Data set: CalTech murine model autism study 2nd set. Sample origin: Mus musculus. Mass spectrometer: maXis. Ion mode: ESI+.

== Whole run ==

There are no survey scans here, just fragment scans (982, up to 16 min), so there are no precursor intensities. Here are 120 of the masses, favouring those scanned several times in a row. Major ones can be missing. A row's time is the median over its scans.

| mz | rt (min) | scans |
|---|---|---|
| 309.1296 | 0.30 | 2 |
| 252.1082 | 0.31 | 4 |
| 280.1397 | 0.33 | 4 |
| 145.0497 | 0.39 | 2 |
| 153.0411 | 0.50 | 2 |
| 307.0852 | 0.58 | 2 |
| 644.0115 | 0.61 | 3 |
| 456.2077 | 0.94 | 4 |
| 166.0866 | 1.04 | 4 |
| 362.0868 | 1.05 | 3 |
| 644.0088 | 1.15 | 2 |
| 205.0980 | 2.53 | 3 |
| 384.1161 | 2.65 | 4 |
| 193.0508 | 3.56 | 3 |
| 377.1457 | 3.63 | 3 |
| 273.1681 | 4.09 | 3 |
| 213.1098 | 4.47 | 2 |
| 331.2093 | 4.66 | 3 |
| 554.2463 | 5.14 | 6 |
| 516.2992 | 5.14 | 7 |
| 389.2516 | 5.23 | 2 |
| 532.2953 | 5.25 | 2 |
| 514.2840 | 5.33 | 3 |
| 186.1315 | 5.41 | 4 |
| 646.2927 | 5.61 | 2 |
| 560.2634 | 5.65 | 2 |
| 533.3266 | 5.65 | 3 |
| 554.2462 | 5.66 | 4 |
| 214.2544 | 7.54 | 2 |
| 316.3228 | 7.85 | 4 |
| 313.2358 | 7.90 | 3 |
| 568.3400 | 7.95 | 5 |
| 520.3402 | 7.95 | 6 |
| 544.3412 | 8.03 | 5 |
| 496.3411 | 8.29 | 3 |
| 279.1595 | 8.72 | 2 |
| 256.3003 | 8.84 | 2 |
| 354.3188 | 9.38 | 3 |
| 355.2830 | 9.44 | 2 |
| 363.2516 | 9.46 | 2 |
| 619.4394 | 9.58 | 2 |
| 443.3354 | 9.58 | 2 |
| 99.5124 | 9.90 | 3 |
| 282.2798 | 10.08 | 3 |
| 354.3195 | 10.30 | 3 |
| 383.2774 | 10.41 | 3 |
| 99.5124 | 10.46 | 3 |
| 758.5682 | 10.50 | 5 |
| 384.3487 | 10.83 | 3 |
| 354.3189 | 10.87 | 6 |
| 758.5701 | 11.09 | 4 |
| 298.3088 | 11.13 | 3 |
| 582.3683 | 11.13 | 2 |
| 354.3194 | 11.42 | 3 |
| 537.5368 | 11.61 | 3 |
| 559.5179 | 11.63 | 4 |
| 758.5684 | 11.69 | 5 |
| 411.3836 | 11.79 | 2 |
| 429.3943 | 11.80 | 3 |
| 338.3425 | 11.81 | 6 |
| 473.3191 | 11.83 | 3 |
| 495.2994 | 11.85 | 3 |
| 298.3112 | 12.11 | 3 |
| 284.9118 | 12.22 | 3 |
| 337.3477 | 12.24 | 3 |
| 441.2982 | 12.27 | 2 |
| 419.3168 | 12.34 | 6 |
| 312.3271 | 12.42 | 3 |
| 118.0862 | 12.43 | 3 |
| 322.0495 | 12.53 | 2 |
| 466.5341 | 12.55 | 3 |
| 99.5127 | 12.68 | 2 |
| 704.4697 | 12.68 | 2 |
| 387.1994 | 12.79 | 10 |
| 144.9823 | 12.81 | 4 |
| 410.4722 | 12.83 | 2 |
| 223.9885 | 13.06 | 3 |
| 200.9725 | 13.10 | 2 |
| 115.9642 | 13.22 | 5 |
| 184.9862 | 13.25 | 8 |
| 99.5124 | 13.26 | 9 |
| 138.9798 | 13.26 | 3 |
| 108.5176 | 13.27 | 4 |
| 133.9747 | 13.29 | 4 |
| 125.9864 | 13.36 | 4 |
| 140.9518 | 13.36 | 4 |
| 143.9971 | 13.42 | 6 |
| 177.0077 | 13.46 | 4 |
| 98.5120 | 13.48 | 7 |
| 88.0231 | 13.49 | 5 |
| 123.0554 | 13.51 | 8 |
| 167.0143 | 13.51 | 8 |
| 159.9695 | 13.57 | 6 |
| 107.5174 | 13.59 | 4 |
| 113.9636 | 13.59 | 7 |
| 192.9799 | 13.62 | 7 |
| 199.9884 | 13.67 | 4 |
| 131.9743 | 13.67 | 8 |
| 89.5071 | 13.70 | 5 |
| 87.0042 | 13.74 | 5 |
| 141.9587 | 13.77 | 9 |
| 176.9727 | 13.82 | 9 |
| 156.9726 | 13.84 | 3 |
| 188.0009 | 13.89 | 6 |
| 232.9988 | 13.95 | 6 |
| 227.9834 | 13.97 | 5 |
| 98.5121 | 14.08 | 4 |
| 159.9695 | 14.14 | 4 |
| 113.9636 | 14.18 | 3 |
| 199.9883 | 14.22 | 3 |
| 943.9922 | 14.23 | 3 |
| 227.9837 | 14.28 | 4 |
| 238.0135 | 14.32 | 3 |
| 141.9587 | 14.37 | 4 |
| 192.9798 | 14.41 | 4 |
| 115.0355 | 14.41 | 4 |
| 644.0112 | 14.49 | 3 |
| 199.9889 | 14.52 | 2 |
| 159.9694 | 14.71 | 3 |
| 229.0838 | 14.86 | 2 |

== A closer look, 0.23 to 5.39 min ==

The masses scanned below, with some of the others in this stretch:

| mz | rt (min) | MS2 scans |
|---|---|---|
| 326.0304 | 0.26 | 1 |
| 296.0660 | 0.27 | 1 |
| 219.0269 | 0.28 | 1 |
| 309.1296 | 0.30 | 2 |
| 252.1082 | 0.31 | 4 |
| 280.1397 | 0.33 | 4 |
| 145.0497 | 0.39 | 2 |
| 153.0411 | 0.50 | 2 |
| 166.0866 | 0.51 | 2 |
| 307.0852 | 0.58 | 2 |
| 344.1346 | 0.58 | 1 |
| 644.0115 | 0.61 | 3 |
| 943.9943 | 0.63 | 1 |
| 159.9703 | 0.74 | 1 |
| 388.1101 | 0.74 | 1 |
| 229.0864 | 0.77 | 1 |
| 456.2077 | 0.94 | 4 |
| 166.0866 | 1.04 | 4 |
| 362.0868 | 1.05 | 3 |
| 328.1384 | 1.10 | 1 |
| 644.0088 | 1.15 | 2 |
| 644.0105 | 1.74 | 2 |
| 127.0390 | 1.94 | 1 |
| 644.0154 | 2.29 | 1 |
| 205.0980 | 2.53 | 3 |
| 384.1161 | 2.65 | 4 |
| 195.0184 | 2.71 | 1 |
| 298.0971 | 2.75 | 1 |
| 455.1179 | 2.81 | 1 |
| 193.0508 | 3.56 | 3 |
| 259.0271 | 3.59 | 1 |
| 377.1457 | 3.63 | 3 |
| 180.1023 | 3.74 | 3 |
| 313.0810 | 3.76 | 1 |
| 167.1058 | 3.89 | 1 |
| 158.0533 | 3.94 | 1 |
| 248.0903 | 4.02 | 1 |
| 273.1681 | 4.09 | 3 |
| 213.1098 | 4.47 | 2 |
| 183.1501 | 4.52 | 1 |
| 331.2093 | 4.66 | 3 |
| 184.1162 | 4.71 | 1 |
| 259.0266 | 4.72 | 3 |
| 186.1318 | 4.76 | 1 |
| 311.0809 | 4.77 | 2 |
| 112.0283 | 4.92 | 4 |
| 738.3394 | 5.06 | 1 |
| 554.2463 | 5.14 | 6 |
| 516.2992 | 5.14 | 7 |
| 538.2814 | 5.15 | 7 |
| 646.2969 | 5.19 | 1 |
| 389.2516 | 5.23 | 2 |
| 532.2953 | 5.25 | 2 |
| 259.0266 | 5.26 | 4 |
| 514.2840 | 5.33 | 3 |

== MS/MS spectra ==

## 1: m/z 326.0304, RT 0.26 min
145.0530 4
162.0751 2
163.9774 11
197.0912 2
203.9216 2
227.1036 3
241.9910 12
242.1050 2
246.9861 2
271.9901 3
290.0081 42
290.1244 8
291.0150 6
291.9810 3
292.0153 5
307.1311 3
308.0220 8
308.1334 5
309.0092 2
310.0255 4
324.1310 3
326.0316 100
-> Precursor loses 2 H2O to 290.0081, C6H10O5 to 163.9774.

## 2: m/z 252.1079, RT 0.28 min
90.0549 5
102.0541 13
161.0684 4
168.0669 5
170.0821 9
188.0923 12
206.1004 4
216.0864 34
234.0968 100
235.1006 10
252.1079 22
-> Ion C9H18NO7+, likely [M+H]+ of C9H17NO7; structure open. Class: Carboxylic acids and derivatives.
Possible structures for C9H17NO7 [M+H]+ (probability):
N-(1-Deoxy-1-fructosyl)alanine, CC(NCC1(O)OC(CO)C(O)C1O)C(=O)O: 0.21
N-(1-deoxy-fructopyranos-1-yl)-alanine betaine, CC(NCC1(O)OCC(O)C(O)C1O)C(=O)O: 0.16
CC(NC(C=O)C(O)C(O)C(O)CO)C(=O)O: 0.14
CC(NCC(=O)C(O)C(O)C(O)CO)C(=O)O: 0.04
not listed: 0.45
Peak formulas, by exact mass:
90.0549 C3H8NO2+ (C6H10O5 lost)
102.0541 C4H8NO2+ (C5H10O5 lost)
168.0669 C8H10NO3+
170.0821 C8H12NO3+
188.0923 C8H14NO4+ (CH2O2 + H2O lost)
216.0864 C9H14NO5+ (2 H2O lost)
234.0968 C9H16NO6+ (H2O lost)
252.1079 precursor

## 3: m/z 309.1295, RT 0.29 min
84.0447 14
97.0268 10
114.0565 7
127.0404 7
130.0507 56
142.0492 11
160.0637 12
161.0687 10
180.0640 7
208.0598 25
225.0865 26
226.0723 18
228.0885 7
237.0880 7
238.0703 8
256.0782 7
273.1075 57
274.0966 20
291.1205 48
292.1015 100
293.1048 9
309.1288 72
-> Ion C11H21N2O8+, likely [M+H]+ of C11H20N2O8; structure open. Class: Carboxylic acids and derivatives.
Possible structures for C11H20N2O8 [M+H]+ (probability):
NC(=O)CCC(NCC(=O)C(O)C(O)C(O)CO)C(=O)O: 0.42
not listed: 0.58
Peak formulas, by exact mass:
84.0447 C4H6NO+
127.0404 C6H7O3+ (C5H14N2O5 lost)
130.0507 C5H8NO3+ (C6H13NO5 lost)
142.0492 C6H8NO3+ (C5H13NO5 lost)
160.0637 C9H8N2O+•
208.0598 C10H10NO4+
225.0865 C10H13N2O4+
226.0723 C10H12NO5+
228.0885 C10H14NO5+
237.0880 C11H13N2O4+
238.0703 C11H12NO5+
273.1075 C11H17N2O6+ (2 H2O lost)
291.1205 C11H19N2O7+ (H2O lost)
292.1015 C11H18NO8+ (NH3 lost)
309.1288 precursor

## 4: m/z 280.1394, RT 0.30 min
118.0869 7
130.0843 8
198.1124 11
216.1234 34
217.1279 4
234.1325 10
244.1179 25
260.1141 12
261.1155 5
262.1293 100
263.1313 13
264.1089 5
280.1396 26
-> Ion C11H22NO7+, likely [M+H]+ of C11H21NO7; structure open. Class: Carboxylic acids and derivatives.
Possible structures for C11H21NO7 [M+H]+ (probability):
N-(1-Deoxy-1-fructosyl)valine, CC(C)C(NCC1(O)OC(CO)C(O)C1O)C(=O)O: 0.15
CC(C)C(NCC(=O)C(O)C(O)C(O)CO)C(=O)O: 0.08
N-(1-deoxy-fructopyranos-1-yl)-valine betaine, CC(C)C(NCC1(O)OCC(O)C(O)C1O)C(=O)O: 0.07
not listed: 0.70
Peak formulas, by exact mass:
118.0869 C5H12NO2+ (C6H10O5 lost)
198.1124 C10H16NO3+
216.1234 C10H18NO4+ (CH2O2 + H2O lost)
234.1325 C10H20NO5+ (CH2O2 lost)
244.1179 C11H18NO5+ (2 H2O lost)
262.1293 C11H20NO6+ (H2O lost)
264.1089 C10H18NO7+ (CH4 lost)
280.1396 precursor

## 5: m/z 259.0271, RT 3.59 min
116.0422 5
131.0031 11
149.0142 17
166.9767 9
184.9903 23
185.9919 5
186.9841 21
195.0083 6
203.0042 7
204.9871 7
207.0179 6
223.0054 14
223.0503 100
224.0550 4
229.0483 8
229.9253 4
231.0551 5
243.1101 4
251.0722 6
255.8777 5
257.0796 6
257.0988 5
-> Tentative composition C13H8ClN2O2+.
Peak formulas, by exact mass:
223.0503 C13H7N2O2+ (HCl lost)

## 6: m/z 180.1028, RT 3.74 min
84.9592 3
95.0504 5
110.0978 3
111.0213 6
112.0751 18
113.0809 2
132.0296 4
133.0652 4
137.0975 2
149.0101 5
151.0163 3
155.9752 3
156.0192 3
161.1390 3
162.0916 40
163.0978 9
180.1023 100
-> Ion C10H14NO2+, likely [M+H]+ of C10H13NO2; structure open.
Peak formulas, by exact mass:
95.0504 C6H7O+ (C4H7NO lost)
110.0978 C7H12N+ (C3H2O2 lost)
112.0751 C6H10NO+ (C4H4O lost)
133.0652 C9H9O+ (CH5NO lost)
137.0975 C9H13O+ (HNCO lost)
162.0916 C10H12NO+ (H2O lost)
180.1023 precursor

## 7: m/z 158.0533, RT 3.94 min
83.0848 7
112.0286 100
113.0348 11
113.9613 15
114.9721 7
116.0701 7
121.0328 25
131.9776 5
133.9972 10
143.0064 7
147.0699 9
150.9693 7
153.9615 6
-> Unknown.

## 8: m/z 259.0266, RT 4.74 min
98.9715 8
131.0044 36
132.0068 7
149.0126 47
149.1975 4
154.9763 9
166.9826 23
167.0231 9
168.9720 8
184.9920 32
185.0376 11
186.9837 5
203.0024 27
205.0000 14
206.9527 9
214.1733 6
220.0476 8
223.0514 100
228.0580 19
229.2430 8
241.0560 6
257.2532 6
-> Probably not a sample metabolite as such: iron adduct ion, FeC9H15O5+.

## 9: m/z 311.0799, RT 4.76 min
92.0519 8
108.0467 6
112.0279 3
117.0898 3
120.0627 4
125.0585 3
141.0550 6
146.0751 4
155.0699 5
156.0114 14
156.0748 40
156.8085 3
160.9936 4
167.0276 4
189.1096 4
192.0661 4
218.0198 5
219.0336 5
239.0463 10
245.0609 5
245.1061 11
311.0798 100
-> Composition C12H15N4O4S+; not identified further.

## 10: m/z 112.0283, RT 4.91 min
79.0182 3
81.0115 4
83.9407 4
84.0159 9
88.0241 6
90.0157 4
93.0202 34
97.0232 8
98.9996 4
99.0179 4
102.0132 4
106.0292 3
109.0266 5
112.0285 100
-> Unknown.

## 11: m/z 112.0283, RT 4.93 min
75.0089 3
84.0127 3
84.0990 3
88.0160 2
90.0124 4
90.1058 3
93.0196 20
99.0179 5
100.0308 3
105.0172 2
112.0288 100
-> Unassigned.

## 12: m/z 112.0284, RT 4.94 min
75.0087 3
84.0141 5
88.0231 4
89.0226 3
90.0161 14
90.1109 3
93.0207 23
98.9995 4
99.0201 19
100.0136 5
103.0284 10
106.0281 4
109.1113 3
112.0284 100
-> Unknown.

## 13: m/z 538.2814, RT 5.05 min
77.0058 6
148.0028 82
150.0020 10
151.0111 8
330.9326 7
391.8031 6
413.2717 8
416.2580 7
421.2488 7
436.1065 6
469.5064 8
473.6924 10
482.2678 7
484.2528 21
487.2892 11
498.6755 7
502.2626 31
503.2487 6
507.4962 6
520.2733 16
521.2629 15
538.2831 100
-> Tentatively Taurocholic acid, CC(CCC(=O)NCCS(=O)(=O)O)C1CCC2C3C(O)CC4CC(O)CCC4(C)C3CC(O)C12C or a related isomer (C26H45NO7S, [M+Na]+). Class: Steroids and steroid derivatives.
Peak formulas, by exact mass:
77.0058 C2H5OS+
416.2580 C23H39NNaO2S+ (C3H6O5 lost)
520.2733 C26H43NNaO6S+ (H2O lost)
538.2831 precursor

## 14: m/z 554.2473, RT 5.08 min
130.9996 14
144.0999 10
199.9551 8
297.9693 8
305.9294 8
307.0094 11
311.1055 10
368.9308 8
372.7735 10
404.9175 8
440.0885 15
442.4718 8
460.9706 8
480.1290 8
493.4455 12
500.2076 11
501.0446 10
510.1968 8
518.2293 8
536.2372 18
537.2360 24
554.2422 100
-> Precursor loses H2O to 536.2372, 2 H2O to 518.2293.

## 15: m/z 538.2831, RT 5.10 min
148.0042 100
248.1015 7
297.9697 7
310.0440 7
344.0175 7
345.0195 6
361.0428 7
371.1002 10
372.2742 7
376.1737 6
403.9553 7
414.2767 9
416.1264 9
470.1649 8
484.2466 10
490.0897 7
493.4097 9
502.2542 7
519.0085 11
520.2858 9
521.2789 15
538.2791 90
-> Ion C26H45NNaO7S+, likely [M+Na]+ of C26H45NO7S; structure open. Class: Steroids and steroid derivatives.
Peak formulas, by exact mass:
376.1737 C18H27NNaO6+ (C8H18OS lost)
521.2789 C26H44NNaO6S+•
538.2791 precursor

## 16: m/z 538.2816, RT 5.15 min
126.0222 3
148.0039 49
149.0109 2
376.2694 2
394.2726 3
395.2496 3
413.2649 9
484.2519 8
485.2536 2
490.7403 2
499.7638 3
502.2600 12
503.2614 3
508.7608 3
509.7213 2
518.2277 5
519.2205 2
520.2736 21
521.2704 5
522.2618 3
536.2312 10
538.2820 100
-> Ion C26H45NNaO7S+, likely [M+Na]+ of C26H45NO7S; structure open. Class: Steroids and steroid derivatives.
Peak formulas, by exact mass:
126.0222 C2H8NO3S+
413.2649 C24H38NaO4+ (C2H7NO3S lost)
520.2736 C26H43NNaO6S+ (H2O lost)
538.2820 precursor

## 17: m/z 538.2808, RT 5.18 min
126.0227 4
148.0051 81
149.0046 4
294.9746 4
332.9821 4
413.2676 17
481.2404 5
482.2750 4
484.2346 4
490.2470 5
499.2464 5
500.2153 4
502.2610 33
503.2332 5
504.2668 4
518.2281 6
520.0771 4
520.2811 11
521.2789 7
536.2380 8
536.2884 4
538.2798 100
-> Tentatively Taurocholic acid, CC(CCC(=O)NCCS(=O)(=O)O)C1CCC2C3C(O)CC4CC(O)CCC4(C)C3CC(O)C12C or a related isomer (C26H45NO7S, [M+Na]+). Class: Steroids and steroid derivatives.
Peak formulas, by exact mass:
126.0227 C2H8NO3S+
148.0051 C2H7NNaO3S+
538.2798 precursor

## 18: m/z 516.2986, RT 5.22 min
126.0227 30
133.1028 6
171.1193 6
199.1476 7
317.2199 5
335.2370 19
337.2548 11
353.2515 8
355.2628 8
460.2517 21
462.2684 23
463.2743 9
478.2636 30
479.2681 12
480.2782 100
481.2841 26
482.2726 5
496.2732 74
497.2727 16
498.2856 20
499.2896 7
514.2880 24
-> Elutes with scan 13, and together they fit one molecule, C26H45NO7S, as [M+Na]+ there and [M+H]+ here. Going by this scan only: Likely taurohyocholic acid, CC(CCC(=O)NCCS(=O)(=O)O)C1CCC2C3C(O)C(O)C4CC(O)CCC4(C)C3CCC12C or a close isomer (C26H45NO7S, [M+H]+). Class: Steroids and steroid derivatives.
Possible structures for C26H45NO7S [M+H]+ (probability):
taurohyocholic acid, CC(CCC(=O)NCCS(=O)(=O)O)C1CCC2C3C(O)C(O)C4CC(O)CCC4(C)C3CCC12C: 0.20
CC(CCC(=O)NCCS(=O)(=O)O)C1CCC2C3CC(O)C4CC(O)CCC4(C)C3CC(O)C12C: 0.05
CC(CCC(=O)NCCS(=O)(=O)O)C1CCC2C3(O)CCC4CC(O)CCC4(C)C3CC(O)C12C: 0.03
not listed: 0.72
Peak formulas, by exact mass:
126.0227 C2H8NO3S+
171.1193 C10H19S+
199.1476 C15H19+
335.2370 C24H31O+
355.2628 C24H35O2+
462.2684 C26H40NO4S+ (3 H2O lost)
480.2782 C26H42NO5S+ (2 H2O lost)
498.2856 C26H44NO6S+ (H2O lost)

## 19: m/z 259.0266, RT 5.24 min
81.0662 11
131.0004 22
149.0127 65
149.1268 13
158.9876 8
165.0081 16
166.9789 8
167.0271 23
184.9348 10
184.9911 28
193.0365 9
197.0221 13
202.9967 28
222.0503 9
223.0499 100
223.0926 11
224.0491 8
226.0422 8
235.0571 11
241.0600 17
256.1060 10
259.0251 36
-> Probably not a sample metabolite as such: iron adduct ion, FeC9H15O5+. A better scan would help confirm this.

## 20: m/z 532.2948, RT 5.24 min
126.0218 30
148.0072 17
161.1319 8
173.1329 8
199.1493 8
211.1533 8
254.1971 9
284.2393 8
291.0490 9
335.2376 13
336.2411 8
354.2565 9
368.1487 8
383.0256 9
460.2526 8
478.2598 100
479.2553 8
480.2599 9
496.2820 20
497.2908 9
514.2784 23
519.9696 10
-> Ion C26H46NO8S+, likely [M+H]+ of C26H45NO8S; structure open. Class: Steroids and steroid derivatives.
Possible structures for C26H45NO8S [M+H]+ (probability):
CC(CC(O)C(=O)NCCS(=O)(=O)O)C1CCC2C3C(O)C(O)C4CC(O)CCC4(C)C3CCC12C (in silico): 0.08
CC(CC(O)C(=O)NCCS(=O)(=O)O)C1CC(O)C2C3C(O)CC4CC(O)CCC4(C)C3CCC12C: 0.08
CC(CCC(=O)NCCS(=O)(=O)O)C1CCC2(O)C3C(O)CC4CC(O)CC(O)C4(C)C3CCC12C: 0.06
not listed: 0.78
Peak formulas, by exact mass:
126.0218 C2H8NO3S+
148.0072 C4H6NO3S+
161.1319 C12H17+
173.1329 C13H17+
199.1493 C15H19+
211.1533 C13H23S+
335.2376 C24H31O+
336.2411 C16H34NO6+ (C10H12O2S lost)
460.2526 C26H38NO4S+
480.2599 C22H42NO8S+ (C4H4 lost)

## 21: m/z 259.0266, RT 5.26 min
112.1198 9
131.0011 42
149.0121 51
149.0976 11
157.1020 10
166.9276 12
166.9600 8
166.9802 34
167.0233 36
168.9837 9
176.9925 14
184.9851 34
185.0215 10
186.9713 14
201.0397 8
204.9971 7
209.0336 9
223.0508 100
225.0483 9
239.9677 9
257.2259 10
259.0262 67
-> Likely metal adduct ion.

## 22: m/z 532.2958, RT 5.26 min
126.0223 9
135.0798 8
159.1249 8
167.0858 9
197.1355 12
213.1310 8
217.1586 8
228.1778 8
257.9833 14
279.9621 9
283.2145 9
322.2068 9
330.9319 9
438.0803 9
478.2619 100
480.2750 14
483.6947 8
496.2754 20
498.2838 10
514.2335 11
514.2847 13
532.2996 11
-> Tentative composition C26H46NO8S+.
Possible structures for C26H45NO8S [M+H]+ (probability):
CCC12CCC(O)CC1C(O)C(O)C1C3CCC(C(C)CCC(=O)NCCS(=O)(=O)O)C3C(O)CC12: 0.20
CC(CCC(=O)NCCS(=O)(=O)O)C1CCC2C3C(O)CC4C(O)C(O)CCC4(C)C3CC(O)C12C: 0.13
CC(CCC(=O)NCCS(=O)(=O)O)C1CCC2(O)C3C(O)CC4CC(O)CC(O)C4(C)C3CCC12C: 0.10
CC(CC(O)C(=O)NCCS(=O)(=O)O)C1CC(O)C2C3C(O)CC4CC(O)CCC4(C)C3CCC12C: 0.04
not listed: 0.53
Peak formulas, by exact mass:
126.0223 C2H8NO3S+
135.0798 C9H11O+
167.0858 C13H11+
197.1355 C12H21S+
213.1310 C12H21OS+
217.1586 C15H21O+
228.1778 C13H26NS+
257.9833 C9H6O7S+•
322.2068 C15H32NO4S+
478.2619 C26H40NO5S+ (3 H2O lost)
496.2754 C26H42NO6S+ (2 H2O lost)
514.2847 C26H44NO7S+ (H2O lost)
532.2996 precursor

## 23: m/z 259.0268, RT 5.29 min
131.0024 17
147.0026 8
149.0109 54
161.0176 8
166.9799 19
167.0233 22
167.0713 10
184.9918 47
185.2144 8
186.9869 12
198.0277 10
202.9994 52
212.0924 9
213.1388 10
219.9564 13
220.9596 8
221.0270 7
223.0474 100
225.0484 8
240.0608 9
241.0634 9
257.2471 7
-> Probably not a sample metabolite as such: iron adduct ion, FeC9H15O5+. A better scan would help confirm this.

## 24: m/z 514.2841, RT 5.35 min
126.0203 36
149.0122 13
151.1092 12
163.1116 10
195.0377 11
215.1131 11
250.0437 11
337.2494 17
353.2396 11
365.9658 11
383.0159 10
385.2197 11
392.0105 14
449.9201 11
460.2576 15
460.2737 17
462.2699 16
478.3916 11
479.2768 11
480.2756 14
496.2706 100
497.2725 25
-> Elutes with scan 20, and the two masses fit one molecule, C26H45NO8S, as [M+H]+ there and [M+H-H2O]+ here. That would make the ion C26H44NO7S+.

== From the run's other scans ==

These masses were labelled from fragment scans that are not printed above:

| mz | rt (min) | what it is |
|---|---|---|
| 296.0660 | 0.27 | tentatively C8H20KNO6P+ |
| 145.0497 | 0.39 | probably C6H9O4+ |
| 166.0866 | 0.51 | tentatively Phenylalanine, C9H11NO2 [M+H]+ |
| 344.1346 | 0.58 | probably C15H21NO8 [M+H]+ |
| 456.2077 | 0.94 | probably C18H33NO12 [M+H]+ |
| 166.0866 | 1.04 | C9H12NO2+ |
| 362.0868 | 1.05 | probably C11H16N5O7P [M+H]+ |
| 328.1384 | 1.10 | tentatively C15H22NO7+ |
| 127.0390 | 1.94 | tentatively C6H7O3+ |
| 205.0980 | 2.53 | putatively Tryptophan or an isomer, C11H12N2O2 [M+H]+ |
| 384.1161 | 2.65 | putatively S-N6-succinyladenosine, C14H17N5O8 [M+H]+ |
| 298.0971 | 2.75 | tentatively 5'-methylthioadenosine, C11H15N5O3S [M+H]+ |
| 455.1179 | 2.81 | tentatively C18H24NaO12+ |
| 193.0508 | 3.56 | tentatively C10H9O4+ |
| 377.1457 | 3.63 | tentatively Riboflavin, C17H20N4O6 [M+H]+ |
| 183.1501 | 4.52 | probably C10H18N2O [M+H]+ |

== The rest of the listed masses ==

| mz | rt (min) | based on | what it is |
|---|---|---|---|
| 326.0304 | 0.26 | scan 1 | unassigned |
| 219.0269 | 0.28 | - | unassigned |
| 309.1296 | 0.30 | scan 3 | probably C11H20N2O8 [M+H]+ |
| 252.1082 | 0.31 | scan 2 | probably C9H17NO7 [M+H]+ |
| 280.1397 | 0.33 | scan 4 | probably C11H21NO7 [M+H]+ |
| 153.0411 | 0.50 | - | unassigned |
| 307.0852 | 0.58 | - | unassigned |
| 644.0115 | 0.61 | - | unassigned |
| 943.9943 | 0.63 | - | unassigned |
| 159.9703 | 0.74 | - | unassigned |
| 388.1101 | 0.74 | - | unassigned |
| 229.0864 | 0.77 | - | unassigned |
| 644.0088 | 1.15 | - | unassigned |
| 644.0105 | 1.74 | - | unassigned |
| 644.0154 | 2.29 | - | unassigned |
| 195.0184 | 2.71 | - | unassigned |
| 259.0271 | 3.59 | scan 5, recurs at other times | tentatively C13H8ClN2O2+ (perhaps background, or a peak's tail) |
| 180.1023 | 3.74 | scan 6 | probably C10H13NO2 [M+H]+ |
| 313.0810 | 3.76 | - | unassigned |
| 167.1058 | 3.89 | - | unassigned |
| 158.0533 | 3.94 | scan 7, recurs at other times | unassigned (perhaps background, or a peak's tail) |
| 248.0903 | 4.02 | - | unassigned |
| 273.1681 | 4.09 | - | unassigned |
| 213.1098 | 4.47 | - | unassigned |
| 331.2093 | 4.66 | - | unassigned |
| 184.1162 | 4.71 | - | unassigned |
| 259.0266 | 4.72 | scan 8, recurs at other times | probably an iron adduct ion (perhaps background, or a peak's tail) |
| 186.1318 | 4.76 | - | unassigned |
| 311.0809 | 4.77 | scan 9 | probably C12H15N4O4S+ |
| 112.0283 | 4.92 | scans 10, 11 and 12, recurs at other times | unassigned (perhaps background, or a peak's tail) |
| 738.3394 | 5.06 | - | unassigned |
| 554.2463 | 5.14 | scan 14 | unassigned |
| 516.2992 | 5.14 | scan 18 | likely taurohyocholic acid or an isomer, C26H45NO7S [M+H]+ |
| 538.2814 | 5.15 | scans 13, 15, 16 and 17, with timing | tentatively Taurocholic acid or an isomer, C26H45NO7S [M+Na]+, though it may just be [M+Na]+ of the molecule that gives 516.2992 (likely taurohyocholic acid or an isomer) |
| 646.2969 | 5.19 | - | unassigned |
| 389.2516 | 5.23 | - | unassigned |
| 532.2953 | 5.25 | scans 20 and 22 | probably C26H45NO8S [M+H]+ |
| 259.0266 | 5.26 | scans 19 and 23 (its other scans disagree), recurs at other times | probably an iron adduct ion (perhaps background, or a peak's tail) |
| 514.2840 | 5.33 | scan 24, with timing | probably [M+H-H2O]+ of the molecule that gives 532.2953 (C26H45NO8S) |

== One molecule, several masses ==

- At 5.25 min, 2 masses probably come from one molecule, C26H45NO8S: 532.2953 [M+H]+ and 514.2840 [M+H-H2O]+.